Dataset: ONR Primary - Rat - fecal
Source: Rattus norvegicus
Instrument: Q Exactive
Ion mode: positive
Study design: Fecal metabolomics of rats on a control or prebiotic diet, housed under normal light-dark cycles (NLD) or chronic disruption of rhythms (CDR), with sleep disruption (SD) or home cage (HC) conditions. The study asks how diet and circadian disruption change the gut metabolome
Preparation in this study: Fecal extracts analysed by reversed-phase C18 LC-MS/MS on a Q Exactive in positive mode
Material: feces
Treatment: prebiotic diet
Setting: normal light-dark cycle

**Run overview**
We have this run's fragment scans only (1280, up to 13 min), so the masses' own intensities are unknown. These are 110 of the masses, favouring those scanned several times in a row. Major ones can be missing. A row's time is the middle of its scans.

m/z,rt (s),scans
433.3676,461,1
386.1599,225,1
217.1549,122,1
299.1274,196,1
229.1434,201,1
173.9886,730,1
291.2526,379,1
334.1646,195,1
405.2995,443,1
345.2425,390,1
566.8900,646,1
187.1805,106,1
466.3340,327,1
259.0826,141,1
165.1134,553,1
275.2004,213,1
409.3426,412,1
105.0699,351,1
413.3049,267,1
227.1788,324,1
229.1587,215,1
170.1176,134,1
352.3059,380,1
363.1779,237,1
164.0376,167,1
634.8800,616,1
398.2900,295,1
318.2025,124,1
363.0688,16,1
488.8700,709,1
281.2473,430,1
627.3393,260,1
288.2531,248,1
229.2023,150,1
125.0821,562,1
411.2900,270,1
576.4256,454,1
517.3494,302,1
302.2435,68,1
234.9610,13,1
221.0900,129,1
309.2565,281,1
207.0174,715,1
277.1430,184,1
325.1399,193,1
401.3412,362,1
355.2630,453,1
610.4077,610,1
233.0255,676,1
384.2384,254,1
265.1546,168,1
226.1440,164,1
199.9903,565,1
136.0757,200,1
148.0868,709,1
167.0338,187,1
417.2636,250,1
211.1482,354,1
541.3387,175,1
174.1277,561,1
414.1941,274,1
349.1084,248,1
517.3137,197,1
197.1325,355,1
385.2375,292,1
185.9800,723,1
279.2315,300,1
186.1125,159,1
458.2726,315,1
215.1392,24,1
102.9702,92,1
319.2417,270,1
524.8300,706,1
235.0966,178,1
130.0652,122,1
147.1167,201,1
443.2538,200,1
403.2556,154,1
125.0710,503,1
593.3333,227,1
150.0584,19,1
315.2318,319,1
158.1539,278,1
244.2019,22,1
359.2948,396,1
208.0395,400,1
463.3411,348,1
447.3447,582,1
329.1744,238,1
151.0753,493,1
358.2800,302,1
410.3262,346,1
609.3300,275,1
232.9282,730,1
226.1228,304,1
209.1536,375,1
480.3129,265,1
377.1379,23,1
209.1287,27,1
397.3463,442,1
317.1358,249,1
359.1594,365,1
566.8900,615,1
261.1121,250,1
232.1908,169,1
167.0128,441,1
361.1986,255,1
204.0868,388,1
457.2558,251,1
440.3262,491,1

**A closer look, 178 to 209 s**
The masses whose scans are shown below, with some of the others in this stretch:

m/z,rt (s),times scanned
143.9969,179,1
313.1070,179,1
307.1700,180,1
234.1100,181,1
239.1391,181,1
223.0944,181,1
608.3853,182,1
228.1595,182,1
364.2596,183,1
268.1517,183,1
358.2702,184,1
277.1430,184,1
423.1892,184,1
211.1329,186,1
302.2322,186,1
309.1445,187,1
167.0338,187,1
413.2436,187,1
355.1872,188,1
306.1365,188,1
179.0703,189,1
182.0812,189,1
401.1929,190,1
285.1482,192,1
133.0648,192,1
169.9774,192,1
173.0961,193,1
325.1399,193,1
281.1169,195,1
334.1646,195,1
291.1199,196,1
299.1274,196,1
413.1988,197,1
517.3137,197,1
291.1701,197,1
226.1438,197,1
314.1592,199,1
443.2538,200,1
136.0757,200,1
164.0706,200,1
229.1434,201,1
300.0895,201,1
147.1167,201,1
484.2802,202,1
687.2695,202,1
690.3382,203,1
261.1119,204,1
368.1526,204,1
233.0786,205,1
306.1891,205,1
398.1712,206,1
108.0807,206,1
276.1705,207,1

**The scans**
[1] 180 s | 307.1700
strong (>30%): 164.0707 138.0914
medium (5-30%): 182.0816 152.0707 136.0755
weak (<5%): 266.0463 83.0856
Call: Unknown.

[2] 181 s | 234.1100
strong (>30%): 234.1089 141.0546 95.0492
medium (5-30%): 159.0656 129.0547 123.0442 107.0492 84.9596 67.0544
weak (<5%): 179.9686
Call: Best ion formula, uncertain: C11H17NNaO3+. This ion alone may not settle the call.
Fragment ions:
234.1089 = C11H17NNaO3+ precursor
141.0546 = C7H9O3+ loss of C4H8NNa
129.0547 = C6H9O3+
123.0442 = C7H7O2+
107.0492 = C7H7O+
95.0492 = C6H7O+
67.0544 = C5H7+

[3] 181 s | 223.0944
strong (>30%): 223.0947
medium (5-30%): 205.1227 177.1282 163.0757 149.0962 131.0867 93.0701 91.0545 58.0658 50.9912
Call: Likely formula C10H16O4 ([M+Na]+, ion C10H16NaO4+).
Fragment ions:
223.0947 = C10H16NaO4+ precursor
163.0757 = C10H11O2+
149.0962 = C10H13O+
131.0867 = C10H11+
93.0701 = C7H9+
91.0545 = C7H7+

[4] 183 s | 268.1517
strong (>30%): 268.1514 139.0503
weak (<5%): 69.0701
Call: The ion is C12H23NNaO4+. This ion alone may not settle the call.

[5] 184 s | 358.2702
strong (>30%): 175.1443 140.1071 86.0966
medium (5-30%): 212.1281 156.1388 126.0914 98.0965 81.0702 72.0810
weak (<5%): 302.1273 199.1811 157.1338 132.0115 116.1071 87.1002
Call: Likely formula C18H35N3O4 ([M+H]+, ion C18H36N3O4+). Class: Carboxylic acids and derivatives.
Fragment ions:
212.1281 = C11H18NO3+
199.1811 = C11H23N2O+
175.1443 = C8H19N2O2+
157.1338 = C8H17N2O+
156.1388 = C9H18NO+
140.1071 = C8H14NO+
126.0914 = C7H12NO+
116.1071 = C6H14NO+
98.0965 = C6H12N+
86.0966 = C5H12N+
81.0702 = C6H9+
72.0810 = C4H10N+

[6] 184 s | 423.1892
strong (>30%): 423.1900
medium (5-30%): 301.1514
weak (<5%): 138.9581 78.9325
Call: Best ion formula, uncertain: C22H28N2NaO5+.
Fragment ions:
423.1900 = C22H28N2NaO5+ precursor
301.1514 = C15H22N2NaO3+

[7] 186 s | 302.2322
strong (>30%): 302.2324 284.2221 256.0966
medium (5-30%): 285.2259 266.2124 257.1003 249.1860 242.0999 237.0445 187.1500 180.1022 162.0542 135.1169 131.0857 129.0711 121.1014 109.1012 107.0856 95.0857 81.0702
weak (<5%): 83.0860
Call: Best ion formula, uncertain: C16H32NO4+. Some main peaks are unassigned, so the spectrum may be mixed.

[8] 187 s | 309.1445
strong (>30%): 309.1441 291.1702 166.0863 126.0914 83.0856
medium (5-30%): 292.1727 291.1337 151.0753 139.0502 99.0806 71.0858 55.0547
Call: Best ion formula, uncertain: C15H21N2O5+. This scan alone may not settle the call.
Fragment ions:
309.1441 = C15H21N2O5+ precursor
291.1337 = C15H19N2O4+ loss of H2O
166.0863 = C9H12NO2+
151.0753 = C9H11O2+
139.0502 = C6H7N2O2+
126.0914 = C7H12NO+
99.0806 = C6H11O+
83.0856 = C6H11+
71.0858 = C5H11+
55.0547 = C4H7+

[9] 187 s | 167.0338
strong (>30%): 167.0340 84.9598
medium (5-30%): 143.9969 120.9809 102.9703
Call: Likely calcium adduct ion: CaC3H10N3ONa+.

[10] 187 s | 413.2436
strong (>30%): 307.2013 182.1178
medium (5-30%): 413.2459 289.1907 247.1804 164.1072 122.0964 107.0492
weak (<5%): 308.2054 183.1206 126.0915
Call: Best ion formula, uncertain: C24H33N2O4+.
Fragment ions:
413.2459 = C24H33N2O4+ precursor
307.2013 = C17H27N2O3+
289.1907 = C17H25N2O2+
247.1804 = C15H23N2O+
182.1178 = C10H16NO2+
164.1072 = C10H14NO+
126.0915 = C7H12NO+
122.0964 = C8H12N+
107.0492 = C7H7O+

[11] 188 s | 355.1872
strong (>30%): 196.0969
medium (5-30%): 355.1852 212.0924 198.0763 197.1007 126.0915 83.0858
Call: Formula candidates: C17H27N2O6+, score 0.34. By mass alone: 126.0915 C7H12NO+, 83.0858 C6H11+.

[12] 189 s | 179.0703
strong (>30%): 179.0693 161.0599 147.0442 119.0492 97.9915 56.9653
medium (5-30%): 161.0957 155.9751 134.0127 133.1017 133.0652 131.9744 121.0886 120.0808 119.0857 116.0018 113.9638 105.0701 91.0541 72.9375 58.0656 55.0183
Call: Precursor loses H2O to 161.0599, CH4O to 147.0442, CH2O2 to 133.0652, C2H4O2 to 119.0492. By mass alone: 119.0857 C9H11+, 105.0701 C8H9+, 91.0541 C7H7+, 58.0656 C3H8N+, 55.0183 C3H3O+.

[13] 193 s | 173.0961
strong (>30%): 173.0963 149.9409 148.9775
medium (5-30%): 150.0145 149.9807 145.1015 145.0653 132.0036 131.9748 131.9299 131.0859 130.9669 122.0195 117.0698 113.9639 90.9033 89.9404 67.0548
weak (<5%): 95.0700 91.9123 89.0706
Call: The ion is C12H13O+. This scan alone may not settle the call.

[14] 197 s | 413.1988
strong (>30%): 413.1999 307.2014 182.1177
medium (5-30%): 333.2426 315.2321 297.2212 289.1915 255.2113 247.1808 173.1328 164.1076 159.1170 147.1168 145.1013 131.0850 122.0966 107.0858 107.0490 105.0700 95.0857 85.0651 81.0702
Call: Precursor loses SO3 to 333.2426. By mass alone: 173.1328 C13H17+, 164.1076 C10H14NO+, 159.1170 C12H15+, 147.1168 C11H15+, 145.1013 C11H13+, 131.0850 C10H11+, 122.0966 C8H12N+, 107.0858 C8H11+, 105.0700 C8H9+, 95.0857 C7H11+, 85.0651 C5H9O+, 81.0702 C6H9+.

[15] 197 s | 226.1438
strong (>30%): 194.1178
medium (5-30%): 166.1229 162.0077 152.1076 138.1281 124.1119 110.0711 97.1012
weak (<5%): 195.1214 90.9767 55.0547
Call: Likely formula C12H19NO3 ([M+H]+, ion C12H20NO3+).
Fragment ions:
194.1178 = C11H16NO2+ loss of CH4O
166.1229 = C10H16NO+ loss of C2H4O2
152.1076 = C9H14NO+ loss of C3H6O2
138.1281 = C9H16N+ loss of C3H4O3
124.1119 = C8H14N+
97.1012 = C7H13+
55.0547 = C4H7+

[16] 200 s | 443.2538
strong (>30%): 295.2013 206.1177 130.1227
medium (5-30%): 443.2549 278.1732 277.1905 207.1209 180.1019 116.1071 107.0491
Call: Likely formula C25H34N2O5 ([M+H]+, ion C25H35N2O5+).
Fragment ions:
443.2549 = C25H35N2O5+ precursor
295.2013 = C16H27N2O3+
277.1905 = C16H25N2O2+
206.1177 = C12H16NO2+
180.1019 = C10H14NO2+
130.1227 = C7H16NO+
116.1071 = C6H14NO+
107.0491 = C7H7O+
Structure candidates for C25H34N2O5 [M+H]+, most likely first:
18% O=C(CCc1ccc(O)cc1)NCCCN(CCCCO)C(=O)CCc1ccc(O)cc1 (in silico)
82% other

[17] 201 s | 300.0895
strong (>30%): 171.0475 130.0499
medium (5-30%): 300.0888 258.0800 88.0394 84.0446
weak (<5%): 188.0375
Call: Formula candidates: C13H18NO5S+, score 0.88. Assuming C13H18NO5S+: fragment formulas: 258.0800 C11H16NO4S+, 188.0375 C7H10NO3S+, 171.0475 C8H11O2S+, 130.0499 C5H8NO3+, 88.0394 C3H6NO2+, 84.0446 C4H6NO+. Precursor loses C5H7NO3 to 171.0475.

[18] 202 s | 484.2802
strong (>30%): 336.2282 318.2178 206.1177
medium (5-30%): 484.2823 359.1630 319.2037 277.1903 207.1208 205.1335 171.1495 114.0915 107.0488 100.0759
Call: Tentatively CC(=O)NCCCCN(CCCNC(=O)CCc1ccc(O)cc1)C(=O)CCc1ccc(O)cc1 (C27H37N3O5, [M+H]+). Class: Phenols.
Fragment ions:
484.2823 = C27H38N3O5+ precursor
359.1630 = C24H23O3+
336.2282 = C18H30N3O3+
318.2178 = C18H28N3O2+
277.1903 = C16H25N2O2+
206.1177 = C12H16NO2+
205.1335 = C12H17N2O+
171.1495 = C9H19N2O+
114.0915 = C6H12NO+
107.0488 = C7H7O+
100.0759 = C5H10NO+
Structure candidates for C27H37N3O5 [M+H]+, most likely first:
66% CC(=O)NCCCCN(CCCNC(=O)CCc1ccc(O)cc1)C(=O)CCc1ccc(O)cc1
34% other

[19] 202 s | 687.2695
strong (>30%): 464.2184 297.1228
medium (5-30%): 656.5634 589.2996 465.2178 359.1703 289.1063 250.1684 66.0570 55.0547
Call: Formula candidates: C41H39N2O8+, score 0.09. By mass alone: 55.0547 C4H7+.

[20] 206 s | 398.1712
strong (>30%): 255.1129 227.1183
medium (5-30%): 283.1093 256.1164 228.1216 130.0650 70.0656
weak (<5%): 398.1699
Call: Likely formula C21H23N3O5 ([M+H]+, ion C21H24N3O5+). Class: Carboxylic acids and derivatives.
Fragment ions:
398.1699 = C21H24N3O5+ precursor
283.1093 = C16H15N2O3+
255.1129 = C15H15N2O2+
227.1183 = C14H15N2O+
130.0650 = C9H8N+
70.0656 = C4H8N+

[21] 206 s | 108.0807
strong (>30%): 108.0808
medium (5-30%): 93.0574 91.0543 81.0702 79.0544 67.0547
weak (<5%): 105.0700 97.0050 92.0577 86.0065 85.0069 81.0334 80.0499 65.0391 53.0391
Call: The ion is C7H10N+.
Fragment ions:
108.0808 = C7H10N+ precursor
93.0574 = C6H7N+•
91.0543 = C7H7+ loss of NH3
81.0702 = C6H9+ loss of HCN
80.0499 = C5H6N+ loss of C2H4
79.0544 = C6H7+ loss of CH3N
67.0547 = C5H7+ loss of C2H3N
65.0391 = C5H5+ loss of C2H5N
53.0391 = C4H5+ loss of C3H5N

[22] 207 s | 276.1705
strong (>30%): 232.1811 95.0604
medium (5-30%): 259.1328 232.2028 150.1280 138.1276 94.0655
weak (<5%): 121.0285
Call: The ion is C15H22N3O2+.
Fragment ions:
232.1811 = C14H22N3+ loss of CO2
150.1280 = C10H16N+
138.1276 = C9H16N+
121.0285 = C7H5O2+
95.0604 = C5H7N2+
94.0655 = C6H8N+
Structure candidates for C15H21N3O2 [M+H]+, most likely first:
12% CCCCCc1cccn1C(Cc1cnc[nH]1)C(=O)O (in silico)
88% other

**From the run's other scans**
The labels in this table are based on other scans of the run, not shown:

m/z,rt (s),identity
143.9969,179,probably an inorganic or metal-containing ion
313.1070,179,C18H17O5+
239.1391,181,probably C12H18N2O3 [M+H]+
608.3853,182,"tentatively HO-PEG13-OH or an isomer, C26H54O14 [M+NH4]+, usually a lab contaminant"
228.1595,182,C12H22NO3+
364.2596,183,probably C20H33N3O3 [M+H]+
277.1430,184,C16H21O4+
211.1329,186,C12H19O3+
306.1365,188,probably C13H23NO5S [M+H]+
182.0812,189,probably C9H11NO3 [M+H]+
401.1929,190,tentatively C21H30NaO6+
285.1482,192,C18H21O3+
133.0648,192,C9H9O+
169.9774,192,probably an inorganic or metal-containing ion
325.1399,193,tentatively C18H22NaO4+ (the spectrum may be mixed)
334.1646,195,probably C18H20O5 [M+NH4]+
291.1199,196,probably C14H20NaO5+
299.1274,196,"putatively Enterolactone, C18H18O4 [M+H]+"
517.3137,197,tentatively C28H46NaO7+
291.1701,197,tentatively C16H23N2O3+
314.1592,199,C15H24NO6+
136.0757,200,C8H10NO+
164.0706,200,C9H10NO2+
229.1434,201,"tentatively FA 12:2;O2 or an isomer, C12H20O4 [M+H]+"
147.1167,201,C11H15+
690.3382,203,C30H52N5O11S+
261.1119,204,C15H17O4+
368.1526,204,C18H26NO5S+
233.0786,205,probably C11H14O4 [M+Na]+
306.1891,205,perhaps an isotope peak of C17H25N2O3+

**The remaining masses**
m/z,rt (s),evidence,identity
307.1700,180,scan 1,unlabelled
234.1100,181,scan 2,tentatively C11H17NNaO3+
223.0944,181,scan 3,probably C10H16O4 [M+Na]+
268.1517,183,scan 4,probably C12H23NNaO4+
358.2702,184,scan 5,probably C18H35N3O4 [M+H]+
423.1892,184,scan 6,tentatively C22H28N2NaO5+
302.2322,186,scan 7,tentatively C16H32NO4+ (the spectrum may be mixed)
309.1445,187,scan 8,tentatively C15H21N2O5+
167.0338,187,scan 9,probably a calcium adduct ion
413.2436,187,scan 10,tentatively C24H33N2O4+
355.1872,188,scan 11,unlabelled
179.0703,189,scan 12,unlabelled
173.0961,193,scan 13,probably C12H13O+
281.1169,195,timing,probably [M+H-H2O]+ of the molecule that gives 299.1274 (putatively Enterolactone)
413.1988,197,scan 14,unlabelled
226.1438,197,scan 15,probably C12H19NO3 [M+H]+
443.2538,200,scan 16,probably C25H34N2O5 [M+H]+
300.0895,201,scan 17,unlabelled
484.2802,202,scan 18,"tentatively CC(=O)NCCCCN(CCCNC(=O)CCc1ccc(O)cc1)C(=O)CCc1ccc(O)cc1, C27H37N3O5 [M+H]+"
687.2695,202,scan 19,unlabelled
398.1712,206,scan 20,probably C21H23N3O5 [M+H]+
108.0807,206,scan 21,C7H10N+
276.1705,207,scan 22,C15H22N3O2+

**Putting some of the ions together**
- At 196 s, 2 masses probably come from one molecule, putatively Enterolactone (C18H18O4): 299.1274 [M+H]+ and 281.1169 [M+H-H2O]+.